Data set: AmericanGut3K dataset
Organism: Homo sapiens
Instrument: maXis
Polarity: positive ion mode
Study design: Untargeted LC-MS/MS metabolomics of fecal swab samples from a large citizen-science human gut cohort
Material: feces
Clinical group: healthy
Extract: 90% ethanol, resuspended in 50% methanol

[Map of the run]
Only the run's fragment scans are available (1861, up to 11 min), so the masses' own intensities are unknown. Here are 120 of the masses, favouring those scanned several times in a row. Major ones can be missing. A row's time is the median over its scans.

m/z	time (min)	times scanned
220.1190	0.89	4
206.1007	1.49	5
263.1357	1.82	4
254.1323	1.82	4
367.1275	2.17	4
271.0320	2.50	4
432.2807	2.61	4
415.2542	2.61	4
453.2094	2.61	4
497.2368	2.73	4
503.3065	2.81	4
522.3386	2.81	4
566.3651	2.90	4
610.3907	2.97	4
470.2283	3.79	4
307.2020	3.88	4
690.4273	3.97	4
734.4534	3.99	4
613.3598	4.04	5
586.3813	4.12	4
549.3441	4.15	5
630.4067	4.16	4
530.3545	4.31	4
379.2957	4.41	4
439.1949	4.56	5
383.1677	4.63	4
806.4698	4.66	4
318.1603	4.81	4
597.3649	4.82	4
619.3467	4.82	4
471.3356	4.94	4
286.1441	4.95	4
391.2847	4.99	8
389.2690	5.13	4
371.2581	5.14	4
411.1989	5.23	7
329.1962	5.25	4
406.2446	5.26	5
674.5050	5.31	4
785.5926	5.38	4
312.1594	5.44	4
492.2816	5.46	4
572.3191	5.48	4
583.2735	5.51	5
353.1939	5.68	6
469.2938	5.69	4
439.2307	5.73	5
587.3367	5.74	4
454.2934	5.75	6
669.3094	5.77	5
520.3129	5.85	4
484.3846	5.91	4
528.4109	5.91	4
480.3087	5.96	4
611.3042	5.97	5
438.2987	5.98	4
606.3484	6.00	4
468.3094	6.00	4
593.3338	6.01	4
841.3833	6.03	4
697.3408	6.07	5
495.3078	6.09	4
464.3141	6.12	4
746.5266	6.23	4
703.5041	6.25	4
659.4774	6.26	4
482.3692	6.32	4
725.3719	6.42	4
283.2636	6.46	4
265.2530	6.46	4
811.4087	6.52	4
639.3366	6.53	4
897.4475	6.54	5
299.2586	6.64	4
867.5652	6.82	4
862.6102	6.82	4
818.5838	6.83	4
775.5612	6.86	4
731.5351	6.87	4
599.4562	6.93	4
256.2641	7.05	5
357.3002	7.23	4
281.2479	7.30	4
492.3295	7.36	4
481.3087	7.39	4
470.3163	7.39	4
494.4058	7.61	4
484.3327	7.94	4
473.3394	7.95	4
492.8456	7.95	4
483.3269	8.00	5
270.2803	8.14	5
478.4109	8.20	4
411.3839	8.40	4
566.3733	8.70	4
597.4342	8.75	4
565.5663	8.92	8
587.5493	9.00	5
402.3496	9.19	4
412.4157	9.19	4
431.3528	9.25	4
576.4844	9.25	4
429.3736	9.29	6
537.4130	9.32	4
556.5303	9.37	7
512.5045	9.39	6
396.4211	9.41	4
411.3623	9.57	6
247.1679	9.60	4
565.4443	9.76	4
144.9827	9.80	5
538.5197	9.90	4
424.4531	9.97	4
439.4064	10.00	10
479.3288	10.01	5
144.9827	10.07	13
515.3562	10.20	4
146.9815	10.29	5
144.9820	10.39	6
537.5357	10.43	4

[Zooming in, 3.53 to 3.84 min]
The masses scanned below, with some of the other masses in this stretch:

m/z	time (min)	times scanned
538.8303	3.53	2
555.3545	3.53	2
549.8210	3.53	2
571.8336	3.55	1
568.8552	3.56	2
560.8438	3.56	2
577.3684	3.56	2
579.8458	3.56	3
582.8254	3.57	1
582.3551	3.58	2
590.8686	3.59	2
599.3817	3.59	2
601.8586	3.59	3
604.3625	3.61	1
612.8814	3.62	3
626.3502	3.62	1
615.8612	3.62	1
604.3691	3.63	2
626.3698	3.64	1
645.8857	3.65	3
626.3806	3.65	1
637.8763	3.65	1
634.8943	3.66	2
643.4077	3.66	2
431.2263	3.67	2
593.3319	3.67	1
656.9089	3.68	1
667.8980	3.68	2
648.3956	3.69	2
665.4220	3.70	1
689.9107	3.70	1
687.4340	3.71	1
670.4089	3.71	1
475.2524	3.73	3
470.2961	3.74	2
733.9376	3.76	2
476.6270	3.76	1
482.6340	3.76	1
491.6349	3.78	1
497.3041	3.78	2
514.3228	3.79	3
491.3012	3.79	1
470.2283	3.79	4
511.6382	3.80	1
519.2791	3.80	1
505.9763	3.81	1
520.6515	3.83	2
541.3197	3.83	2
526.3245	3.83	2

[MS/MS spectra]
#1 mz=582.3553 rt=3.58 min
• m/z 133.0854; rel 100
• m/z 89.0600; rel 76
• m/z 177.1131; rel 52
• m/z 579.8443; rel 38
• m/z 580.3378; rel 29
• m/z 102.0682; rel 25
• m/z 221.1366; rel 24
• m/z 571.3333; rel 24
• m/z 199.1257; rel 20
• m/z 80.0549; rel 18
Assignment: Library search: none. No formula scored well. By mass alone: 89.0600 C4H9O2+. Often a marker: 89.0600 (polyethylene glycol unit); isomers are possible.

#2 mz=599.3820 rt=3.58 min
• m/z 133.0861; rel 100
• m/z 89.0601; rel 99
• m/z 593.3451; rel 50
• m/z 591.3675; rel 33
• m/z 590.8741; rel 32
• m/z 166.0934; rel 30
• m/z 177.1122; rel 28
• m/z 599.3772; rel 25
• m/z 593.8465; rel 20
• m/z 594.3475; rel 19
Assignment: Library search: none. No formula scored well. By mass alone: 133.0861 C6H13O3+, 89.0601 C4H9O2+. Often a marker: 133.0861 (polyethylene glycol unit), 89.0601 (polyethylene glycol unit); isomers are possible.

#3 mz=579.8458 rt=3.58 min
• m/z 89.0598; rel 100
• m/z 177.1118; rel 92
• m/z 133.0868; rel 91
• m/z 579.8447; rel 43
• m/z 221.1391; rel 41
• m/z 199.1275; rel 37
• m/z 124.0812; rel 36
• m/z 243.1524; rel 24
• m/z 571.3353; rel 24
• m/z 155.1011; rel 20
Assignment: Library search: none. No formula scored well. By mass alone: 133.0868 C6H13O3+, 89.0598 C4H9O2+. Often a marker: 133.0868 (polyethylene glycol unit), 89.0598 (polyethylene glycol unit); isomers are possible.

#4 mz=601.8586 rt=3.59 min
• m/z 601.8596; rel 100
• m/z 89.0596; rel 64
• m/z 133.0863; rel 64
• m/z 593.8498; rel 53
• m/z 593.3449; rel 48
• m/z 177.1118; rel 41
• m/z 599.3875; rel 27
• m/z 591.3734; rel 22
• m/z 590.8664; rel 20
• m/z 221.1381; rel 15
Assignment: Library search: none. No formula scored well. By mass alone: 133.0863 C6H13O3+, 89.0596 C4H9O2+. Often a marker: 133.0863 (polyethylene glycol unit), 89.0596 (polyethylene glycol unit); isomers are possible.

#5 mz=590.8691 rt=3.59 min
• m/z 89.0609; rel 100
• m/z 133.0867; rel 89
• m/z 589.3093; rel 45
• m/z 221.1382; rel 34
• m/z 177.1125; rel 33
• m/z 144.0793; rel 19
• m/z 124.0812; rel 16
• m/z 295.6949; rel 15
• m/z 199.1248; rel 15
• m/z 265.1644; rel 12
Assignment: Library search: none. No formula scored well. By mass alone: 133.0867 C6H13O3+. Often a marker: 133.0867 (polyethylene glycol unit); isomers are possible.

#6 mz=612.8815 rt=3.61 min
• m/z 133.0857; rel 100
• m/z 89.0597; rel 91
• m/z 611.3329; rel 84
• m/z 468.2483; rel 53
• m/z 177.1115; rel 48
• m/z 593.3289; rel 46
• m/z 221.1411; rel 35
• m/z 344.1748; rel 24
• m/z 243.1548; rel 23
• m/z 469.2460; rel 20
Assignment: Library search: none. No formula scored well. By mass alone: 89.0597 C4H9O2+. Often a marker: 89.0597 (polyethylene glycol unit); isomers are possible.

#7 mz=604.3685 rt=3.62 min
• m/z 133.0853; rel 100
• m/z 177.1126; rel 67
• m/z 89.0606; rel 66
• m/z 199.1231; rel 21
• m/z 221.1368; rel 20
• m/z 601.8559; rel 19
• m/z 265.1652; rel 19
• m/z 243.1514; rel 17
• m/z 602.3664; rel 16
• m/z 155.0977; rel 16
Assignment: Tentative composition C30H54NO11+. This scan alone may not settle the call. (p = 0.89).
Peak formulas, by exact mass: 89.0606 C4H9O2+; 133.0853 C6H13O3+; 177.1126 C8H17O4+; 265.1652 C12H25O6+

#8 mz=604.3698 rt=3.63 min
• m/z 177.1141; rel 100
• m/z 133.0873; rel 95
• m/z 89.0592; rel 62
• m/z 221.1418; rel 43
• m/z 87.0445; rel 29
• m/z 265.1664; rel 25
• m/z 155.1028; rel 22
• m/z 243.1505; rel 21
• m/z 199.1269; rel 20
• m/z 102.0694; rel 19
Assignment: Tentative composition C30H54NO11+. This scan alone may not settle the call.

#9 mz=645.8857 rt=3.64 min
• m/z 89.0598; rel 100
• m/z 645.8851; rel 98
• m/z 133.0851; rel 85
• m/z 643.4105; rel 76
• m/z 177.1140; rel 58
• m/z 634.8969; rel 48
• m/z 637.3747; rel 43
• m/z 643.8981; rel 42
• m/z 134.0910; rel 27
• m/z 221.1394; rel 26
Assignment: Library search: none. No formula scored well. By mass alone: 89.0598 C4H9O2+. Often a marker: 89.0598 (polyethylene glycol unit); isomers are possible.

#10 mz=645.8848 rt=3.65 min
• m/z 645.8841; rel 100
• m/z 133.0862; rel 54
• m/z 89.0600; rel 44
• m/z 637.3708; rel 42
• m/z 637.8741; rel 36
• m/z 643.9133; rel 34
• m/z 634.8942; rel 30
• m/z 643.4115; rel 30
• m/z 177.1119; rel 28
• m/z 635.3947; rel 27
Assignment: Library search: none. No formula scored well. By mass alone: 133.0862 C6H13O3+, 89.0600 C4H9O2+. Often a marker: 133.0862 (polyethylene glycol unit), 89.0600 (polyethylene glycol unit); isomers are possible.

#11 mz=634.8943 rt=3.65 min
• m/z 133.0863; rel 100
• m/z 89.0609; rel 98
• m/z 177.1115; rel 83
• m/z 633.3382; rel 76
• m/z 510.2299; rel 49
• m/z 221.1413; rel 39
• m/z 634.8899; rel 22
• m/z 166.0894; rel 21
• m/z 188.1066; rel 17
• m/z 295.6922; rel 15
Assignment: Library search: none. No formula scored well. By mass alone: 133.0863 C6H13O3+. Often a marker: 133.0863 (polyethylene glycol unit); isomers are possible.

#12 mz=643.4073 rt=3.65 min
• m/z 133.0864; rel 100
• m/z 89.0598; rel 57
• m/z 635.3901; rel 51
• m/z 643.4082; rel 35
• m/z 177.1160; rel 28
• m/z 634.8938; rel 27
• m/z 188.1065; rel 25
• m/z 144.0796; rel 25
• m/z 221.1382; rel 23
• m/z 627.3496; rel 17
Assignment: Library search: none. No formula scored well. By mass alone: 133.0864 C6H13O3+, 89.0598 C4H9O2+. Often a marker: 133.0864 (polyethylene glycol unit), 89.0598 (polyethylene glycol unit); isomers are possible.

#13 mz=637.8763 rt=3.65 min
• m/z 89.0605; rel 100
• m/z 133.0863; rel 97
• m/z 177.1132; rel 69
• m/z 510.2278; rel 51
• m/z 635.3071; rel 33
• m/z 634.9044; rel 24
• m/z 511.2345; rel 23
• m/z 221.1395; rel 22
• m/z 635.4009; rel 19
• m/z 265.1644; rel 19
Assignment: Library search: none. No formula scored well. By mass alone: 133.0863 C6H13O3+, 89.0605 C4H9O2+. Often a marker: 133.0863 (polyethylene glycol unit), 89.0605 (polyethylene glycol unit); isomers are possible.

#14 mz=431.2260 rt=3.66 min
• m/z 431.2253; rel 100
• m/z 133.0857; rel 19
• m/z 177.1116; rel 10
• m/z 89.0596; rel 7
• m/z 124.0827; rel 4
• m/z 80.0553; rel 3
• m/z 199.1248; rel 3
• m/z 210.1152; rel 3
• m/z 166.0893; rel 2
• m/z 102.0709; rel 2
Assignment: C19H36NaO9+; most likely C19H36O9 as [M+Na]+. No structure assigned. Another ion of the same compound would help confirm this. (p = 0.85).
Peak formulas, by exact mass: 89.0596 C4H9O2+; 133.0857 C6H13O3+; 177.1116 C8H17O4+; 431.2253 C19H36NaO9+ precursor

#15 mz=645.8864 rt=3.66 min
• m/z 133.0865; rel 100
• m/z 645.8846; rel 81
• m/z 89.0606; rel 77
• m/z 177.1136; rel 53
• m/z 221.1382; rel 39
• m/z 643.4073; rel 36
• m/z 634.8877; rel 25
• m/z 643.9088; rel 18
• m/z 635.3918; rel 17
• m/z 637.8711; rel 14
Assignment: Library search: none. No formula scored well. By mass alone: 133.0865 C6H13O3+, 89.0606 C4H9O2+. Often a marker: 133.0865 (polyethylene glycol unit), 89.0606 (polyethylene glycol unit); isomers are possible.

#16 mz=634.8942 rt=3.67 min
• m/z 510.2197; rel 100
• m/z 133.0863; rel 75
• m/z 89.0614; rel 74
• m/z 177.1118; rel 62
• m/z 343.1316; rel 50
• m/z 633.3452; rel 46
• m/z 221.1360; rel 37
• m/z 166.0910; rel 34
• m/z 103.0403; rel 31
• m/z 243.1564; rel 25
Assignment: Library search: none. No formula scored well. By mass alone: 133.0863 C6H13O3+. Often a marker: 133.0863 (polyethylene glycol unit); isomers are possible.

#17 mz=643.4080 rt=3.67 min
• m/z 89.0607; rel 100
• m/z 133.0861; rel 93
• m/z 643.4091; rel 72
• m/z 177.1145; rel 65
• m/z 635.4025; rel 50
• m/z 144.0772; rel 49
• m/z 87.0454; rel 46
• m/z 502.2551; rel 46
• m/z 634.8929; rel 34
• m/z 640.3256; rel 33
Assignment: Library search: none. No formula scored well. By mass alone: 144.0772 C5H10N3O2+, 133.0861 C6H13O3+. Often a marker: 133.0861 (polyethylene glycol unit); isomers are possible.

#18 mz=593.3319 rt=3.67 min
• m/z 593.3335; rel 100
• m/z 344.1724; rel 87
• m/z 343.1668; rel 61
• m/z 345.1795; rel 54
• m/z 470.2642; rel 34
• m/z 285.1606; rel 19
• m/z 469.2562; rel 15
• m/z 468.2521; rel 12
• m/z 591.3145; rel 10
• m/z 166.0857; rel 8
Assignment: C33H45N4O6+; most likely C33H44N4O6 as [M+H]+. No structure assigned.

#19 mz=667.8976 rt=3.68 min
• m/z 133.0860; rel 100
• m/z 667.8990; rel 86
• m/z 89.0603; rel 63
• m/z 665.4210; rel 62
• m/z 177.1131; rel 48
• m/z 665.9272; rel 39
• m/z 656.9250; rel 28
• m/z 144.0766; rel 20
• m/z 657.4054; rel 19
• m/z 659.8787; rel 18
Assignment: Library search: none. No formula scored well. By mass alone: 144.0766 C5H10N3O2+, 133.0860 C6H13O3+, 89.0603 C4H9O2+. Often a marker: 133.0860 (polyethylene glycol unit), 89.0603 (polyethylene glycol unit); isomers are possible.

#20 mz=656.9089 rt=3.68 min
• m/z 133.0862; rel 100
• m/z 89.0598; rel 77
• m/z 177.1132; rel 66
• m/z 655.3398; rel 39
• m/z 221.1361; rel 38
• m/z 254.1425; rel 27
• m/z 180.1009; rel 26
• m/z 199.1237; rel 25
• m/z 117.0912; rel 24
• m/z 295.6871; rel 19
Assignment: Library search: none. No formula scored well. By mass alone: 133.0862 C6H13O3+, 117.0912 C6H13O2+, 89.0598 C4H9O2+. Often a marker: 133.0862 (polyethylene glycol unit), 89.0598 (polyethylene glycol unit); isomers are possible.

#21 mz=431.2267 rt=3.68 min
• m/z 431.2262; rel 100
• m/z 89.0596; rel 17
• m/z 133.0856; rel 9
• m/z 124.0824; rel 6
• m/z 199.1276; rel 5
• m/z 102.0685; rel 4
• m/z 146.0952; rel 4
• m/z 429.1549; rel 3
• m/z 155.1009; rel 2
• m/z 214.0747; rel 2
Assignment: Tentative composition C19H36NaO9+. Another ion of the same compound would help confirm this.

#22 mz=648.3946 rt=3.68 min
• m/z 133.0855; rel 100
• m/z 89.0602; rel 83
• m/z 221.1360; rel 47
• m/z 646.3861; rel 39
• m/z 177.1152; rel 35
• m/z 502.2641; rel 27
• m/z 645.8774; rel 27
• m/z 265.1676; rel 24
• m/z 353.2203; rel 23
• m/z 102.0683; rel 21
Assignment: Tentative composition C32H58NO12+.

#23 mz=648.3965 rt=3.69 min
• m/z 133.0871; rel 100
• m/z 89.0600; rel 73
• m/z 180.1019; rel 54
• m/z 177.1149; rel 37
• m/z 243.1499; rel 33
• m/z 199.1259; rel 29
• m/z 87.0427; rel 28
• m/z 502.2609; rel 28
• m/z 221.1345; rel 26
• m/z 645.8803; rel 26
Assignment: Tentative composition C32H58NO12+. This scan alone may not settle the call.

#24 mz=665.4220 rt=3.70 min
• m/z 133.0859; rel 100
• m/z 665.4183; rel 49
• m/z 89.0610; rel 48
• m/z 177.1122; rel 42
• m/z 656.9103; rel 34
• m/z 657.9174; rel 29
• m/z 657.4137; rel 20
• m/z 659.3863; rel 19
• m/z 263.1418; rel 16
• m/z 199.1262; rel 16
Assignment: Tentative composition C32H66KO11+. This scan alone may not settle the call.

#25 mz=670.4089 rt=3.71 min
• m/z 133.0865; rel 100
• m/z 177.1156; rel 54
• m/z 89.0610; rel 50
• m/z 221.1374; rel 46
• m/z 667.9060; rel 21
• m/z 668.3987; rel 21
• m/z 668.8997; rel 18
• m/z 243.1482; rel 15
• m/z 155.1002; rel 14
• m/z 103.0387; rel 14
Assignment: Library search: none. No formula scored well. By mass alone: 133.0865 C6H13O3+, 103.0387 C4H7O3+. Often a marker: 133.0865 (polyethylene glycol unit); isomers are possible.

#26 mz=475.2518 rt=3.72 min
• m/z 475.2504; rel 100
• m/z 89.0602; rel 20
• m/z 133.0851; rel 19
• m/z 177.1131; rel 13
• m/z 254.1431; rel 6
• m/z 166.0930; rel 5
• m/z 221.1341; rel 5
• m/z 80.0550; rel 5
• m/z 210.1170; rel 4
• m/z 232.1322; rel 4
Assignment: The ion is C21H40NaO10+. Another ion of the same compound would help confirm this.

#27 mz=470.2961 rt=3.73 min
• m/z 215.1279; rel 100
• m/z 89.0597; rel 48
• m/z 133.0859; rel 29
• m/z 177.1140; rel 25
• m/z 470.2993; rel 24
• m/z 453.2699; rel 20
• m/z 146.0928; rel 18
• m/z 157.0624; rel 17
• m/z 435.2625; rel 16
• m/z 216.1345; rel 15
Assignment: C21H44NO10+; most likely C21H40O10 as [M+NH4]+. No structure assigned. This scan alone may not settle the call. (p = 0.90).
Peak formulas, by exact mass: 89.0597 C4H9O2+; 133.0859 C6H13O3+; 215.1279 C11H19O4+; 453.2699 C21H41O10+ (loss of NH3); 470.2993 C21H44NO10+ precursor
Chance of each structure for C21H40O10 [M+NH4]+: O=C(O)CCCCCCCC(=O)OCCOCCOCCOCCOCCOCCO (in silico) (0.14); other (0.86)

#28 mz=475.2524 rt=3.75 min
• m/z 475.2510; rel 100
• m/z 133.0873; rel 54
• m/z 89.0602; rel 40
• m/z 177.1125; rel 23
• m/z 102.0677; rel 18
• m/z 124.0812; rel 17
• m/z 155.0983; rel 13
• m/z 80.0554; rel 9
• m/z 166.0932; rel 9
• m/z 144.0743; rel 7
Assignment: Appears at about the same time as scan 27, and together they fit one molecule, C21H40O10, as [M+NH4]+ there and [M+Na]+ here. The ion is then C21H40NaO10+.

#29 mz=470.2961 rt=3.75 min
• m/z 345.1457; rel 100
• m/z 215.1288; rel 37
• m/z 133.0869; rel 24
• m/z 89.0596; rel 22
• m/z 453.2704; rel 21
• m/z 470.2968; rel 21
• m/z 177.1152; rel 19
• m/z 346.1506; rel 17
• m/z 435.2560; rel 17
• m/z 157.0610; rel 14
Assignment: The ion is C21H44NO10+. This scan alone may not settle the call.

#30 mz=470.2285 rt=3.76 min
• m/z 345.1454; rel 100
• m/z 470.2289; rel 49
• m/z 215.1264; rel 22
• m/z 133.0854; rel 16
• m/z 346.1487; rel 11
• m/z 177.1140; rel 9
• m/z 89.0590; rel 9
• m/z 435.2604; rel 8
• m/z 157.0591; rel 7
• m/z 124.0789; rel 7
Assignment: Tentative composition C25H32N3O6+. Another ion of the same compound would help confirm this. (p = 0.62).
Peak formulas, by exact mass: 345.1454 C18H21N2O5+ (loss of C7H11NO); 470.2289 C25H32N3O6+ precursor

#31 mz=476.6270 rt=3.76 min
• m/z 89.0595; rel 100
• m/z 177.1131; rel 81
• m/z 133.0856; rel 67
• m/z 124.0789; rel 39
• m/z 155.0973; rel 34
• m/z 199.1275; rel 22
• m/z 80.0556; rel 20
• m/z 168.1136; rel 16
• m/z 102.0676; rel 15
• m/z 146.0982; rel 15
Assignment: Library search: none. No formula scored well. By mass alone: 168.1136 C8H14N3O+, 89.0595 C4H9O2+. Often a marker: 89.0595 (polyethylene glycol unit); isomers are possible.

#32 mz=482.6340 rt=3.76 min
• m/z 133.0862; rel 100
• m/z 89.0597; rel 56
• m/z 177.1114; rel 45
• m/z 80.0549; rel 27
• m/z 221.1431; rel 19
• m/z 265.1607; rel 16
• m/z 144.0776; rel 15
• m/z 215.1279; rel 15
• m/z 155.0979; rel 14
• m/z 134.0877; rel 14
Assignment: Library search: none. No formula scored well. By mass alone: 133.0862 C6H13O3+, 89.0597 C4H9O2+. Often a marker: 133.0862 (polyethylene glycol unit), 89.0597 (polyethylene glycol unit); isomers are possible.

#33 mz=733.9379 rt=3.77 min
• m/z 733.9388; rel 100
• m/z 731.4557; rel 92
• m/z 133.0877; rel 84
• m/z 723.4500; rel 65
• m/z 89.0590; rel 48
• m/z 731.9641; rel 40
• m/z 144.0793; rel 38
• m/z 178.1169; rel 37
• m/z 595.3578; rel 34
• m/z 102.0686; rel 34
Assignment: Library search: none. No formula scored well.

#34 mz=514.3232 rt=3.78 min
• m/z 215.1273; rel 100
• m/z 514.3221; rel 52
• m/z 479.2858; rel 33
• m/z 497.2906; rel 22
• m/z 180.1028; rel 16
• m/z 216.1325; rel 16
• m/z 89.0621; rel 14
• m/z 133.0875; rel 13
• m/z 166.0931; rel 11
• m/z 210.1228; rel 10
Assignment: The ion is C23H48NO11+. This scan alone may not settle the call.

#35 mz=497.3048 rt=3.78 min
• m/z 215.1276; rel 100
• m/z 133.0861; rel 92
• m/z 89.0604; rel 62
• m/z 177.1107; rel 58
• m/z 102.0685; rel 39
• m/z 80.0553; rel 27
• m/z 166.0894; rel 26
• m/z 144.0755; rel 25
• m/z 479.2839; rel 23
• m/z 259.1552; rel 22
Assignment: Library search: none. No formula scored well. By mass alone: 133.0861 C6H13O3+, 89.0604 C4H9O2+. Often a marker: 133.0861 (polyethylene glycol unit), 89.0604 (polyethylene glycol unit); isomers are possible.

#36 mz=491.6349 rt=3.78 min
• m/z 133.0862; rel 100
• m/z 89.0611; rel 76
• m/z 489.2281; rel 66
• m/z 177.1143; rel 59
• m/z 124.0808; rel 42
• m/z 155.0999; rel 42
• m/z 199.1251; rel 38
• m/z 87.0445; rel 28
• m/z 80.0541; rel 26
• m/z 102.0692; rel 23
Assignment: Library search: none. No formula scored well. By mass alone: 133.0862 C6H13O3+, 87.0445 C4H7O2+. Often a marker: 133.0862 (polyethylene glycol unit); isomers are possible.

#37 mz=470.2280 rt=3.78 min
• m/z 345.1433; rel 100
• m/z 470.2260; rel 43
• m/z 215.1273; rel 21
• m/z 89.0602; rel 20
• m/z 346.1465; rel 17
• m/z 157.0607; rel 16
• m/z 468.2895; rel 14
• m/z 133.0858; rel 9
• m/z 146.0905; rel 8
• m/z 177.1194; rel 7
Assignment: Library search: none. No formula scored well. By mass alone: 157.0607 C6H9N2O3+, 89.0602 C4H9O2+. Often a marker: 89.0602 (polyethylene glycol unit); isomers are possible.

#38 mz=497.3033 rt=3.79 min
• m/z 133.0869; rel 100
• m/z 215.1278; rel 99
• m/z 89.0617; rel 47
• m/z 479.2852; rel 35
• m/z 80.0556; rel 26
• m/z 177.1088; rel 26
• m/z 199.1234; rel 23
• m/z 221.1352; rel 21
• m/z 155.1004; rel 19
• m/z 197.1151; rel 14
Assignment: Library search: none. No formula scored well. By mass alone: 133.0869 C6H13O3+. Often a marker: 133.0869 (polyethylene glycol unit); isomers are possible.

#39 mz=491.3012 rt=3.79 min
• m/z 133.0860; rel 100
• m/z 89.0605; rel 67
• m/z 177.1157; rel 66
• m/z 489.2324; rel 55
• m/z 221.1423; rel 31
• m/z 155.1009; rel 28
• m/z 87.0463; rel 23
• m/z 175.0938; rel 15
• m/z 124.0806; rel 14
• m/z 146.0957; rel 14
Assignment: Tentative composition C28H43O7+. This scan alone may not settle the call. Much of the strong signal is not assigned to this ion.

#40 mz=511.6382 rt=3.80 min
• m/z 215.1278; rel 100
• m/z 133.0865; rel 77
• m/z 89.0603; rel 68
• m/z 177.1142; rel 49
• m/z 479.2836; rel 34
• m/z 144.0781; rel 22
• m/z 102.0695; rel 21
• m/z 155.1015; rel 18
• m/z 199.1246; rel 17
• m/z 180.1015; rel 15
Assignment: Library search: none. No formula scored well. By mass alone: 133.0865 C6H13O3+, 89.0603 C4H9O2+. Often a marker: 133.0865 (polyethylene glycol unit), 89.0603 (polyethylene glycol unit); isomers are possible.

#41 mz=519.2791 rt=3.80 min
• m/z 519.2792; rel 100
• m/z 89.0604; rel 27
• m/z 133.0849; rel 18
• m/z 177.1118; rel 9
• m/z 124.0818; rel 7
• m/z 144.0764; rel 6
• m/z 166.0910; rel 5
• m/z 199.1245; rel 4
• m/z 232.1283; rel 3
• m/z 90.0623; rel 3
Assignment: Tentative composition C25H43O11+. This scan alone may not settle the call.

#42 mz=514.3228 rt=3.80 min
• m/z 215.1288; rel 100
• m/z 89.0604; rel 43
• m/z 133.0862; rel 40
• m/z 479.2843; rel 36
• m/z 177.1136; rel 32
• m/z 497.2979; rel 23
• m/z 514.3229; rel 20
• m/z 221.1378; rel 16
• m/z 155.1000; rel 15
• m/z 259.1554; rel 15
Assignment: C23H48NO11+; most likely C23H44O11 as [M+NH4]+. No structure assigned. (p = 0.88).
Peak formulas, by exact mass: 89.0604 C4H9O2+; 133.0862 C6H13O3+; 177.1136 C8H17O4+; 215.1288 C11H19O4+; 259.1554 C13H23O5+; 479.2843 C23H43O10+ (loss of H2O + NH3); 497.2979 C23H45O11+ (loss of NH3); 514.3229 C23H48NO11+ precursor
Chance of each structure for C23H44O11 [M+NH4]+: O=C(O)CCCCCCCC(=O)OCCOCCOCCOCCOCCOCCOCCO (in silico) (0.18); other (0.82)

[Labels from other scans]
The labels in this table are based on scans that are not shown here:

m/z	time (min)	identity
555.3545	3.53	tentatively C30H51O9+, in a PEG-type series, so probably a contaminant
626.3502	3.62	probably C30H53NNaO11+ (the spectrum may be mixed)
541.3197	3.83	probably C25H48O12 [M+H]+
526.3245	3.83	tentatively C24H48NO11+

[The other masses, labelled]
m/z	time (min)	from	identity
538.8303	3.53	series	probably an ethoxylated polymer, one of a series with steps of C2H4O
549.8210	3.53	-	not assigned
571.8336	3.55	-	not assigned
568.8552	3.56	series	probably an ethoxylated polymer, one of a series with steps of C2H4O
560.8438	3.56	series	probably an ethoxylated polymer, one of a series with steps of C2H4O
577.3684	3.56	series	probably an ethoxylated polymer, one of a series with steps of C2H4O
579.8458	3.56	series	probably an ethoxylated polymer, one of a series with steps of C2H4O
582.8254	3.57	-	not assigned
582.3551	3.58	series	probably an ethoxylated polymer, one of a series with steps of C2H4O
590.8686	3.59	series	probably an ethoxylated polymer, one of a series with steps of C2H4O
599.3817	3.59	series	probably an ethoxylated polymer, one of a series with steps of C2H4O
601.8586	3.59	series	probably an ethoxylated polymer, one of a series with steps of C2H4O
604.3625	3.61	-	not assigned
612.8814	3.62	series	probably an ethoxylated polymer, one of a series with steps of C2H4O
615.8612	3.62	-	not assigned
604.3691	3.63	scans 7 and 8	tentatively C30H54NO11+, in a PEG-type series, so probably a contaminant
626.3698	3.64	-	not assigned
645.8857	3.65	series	probably an ethoxylated polymer, one of a series with steps of C2H4O
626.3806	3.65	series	probably an ethoxylated polymer, one of a series with steps of C2H4O
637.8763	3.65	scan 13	not assigned
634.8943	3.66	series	probably an ethoxylated polymer, one of a series with steps of C2H4O
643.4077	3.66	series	probably an ethoxylated polymer, one of a series with steps of C2H4O
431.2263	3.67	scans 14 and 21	probably C19H36O9 [M+Na]+
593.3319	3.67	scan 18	probably C33H44N4O6 [M+H]+
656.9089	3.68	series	probably an ethoxylated polymer, one of a series with steps of C2H4O
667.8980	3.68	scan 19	not assigned
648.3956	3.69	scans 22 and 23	tentatively C32H58NO12+, in a PEG-type series, so probably a contaminant
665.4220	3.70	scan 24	tentatively C32H66KO11+
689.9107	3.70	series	probably an ethoxylated polymer, one of a series with steps of C2H4O
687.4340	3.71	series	probably an ethoxylated polymer, one of a series with steps of C2H4O
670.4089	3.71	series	probably an ethoxylated polymer, one of a series with steps of C2H4O
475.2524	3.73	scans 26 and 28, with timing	probably [M+Na]+ of the molecule that gives 470.2961 (C21H40O10)
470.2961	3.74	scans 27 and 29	probably C21H40O10 [M+NH4]+
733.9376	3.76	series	probably an ethoxylated polymer, one of a series with steps of C2H4O
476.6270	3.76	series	probably an ethoxylated polymer, one of a series with steps of C2H4O
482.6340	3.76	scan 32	not assigned
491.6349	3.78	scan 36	not assigned
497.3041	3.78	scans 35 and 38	not assigned
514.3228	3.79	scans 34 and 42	probably C23H44O11 [M+NH4]+
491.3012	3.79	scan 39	tentatively C28H43O7+ (the spectrum may be mixed), in a PEG-type series, so probably a contaminant
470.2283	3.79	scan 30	tentatively C25H32N3O6+
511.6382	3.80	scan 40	not assigned
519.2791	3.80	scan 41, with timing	tentatively C25H43O11+, though it may just be [M+Na]+ of the molecule that gives 514.3228 (C23H44O11)
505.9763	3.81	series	probably an ethoxylated polymer, one of a series with steps of C2H4O
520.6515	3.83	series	probably an ethoxylated polymer, one of a series with steps of C2H4O

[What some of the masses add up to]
- At 3.74 min, 2 masses probably come from one molecule, C21H40O10: 470.2961 [M+NH4]+ and 475.2524 [M+Na]+.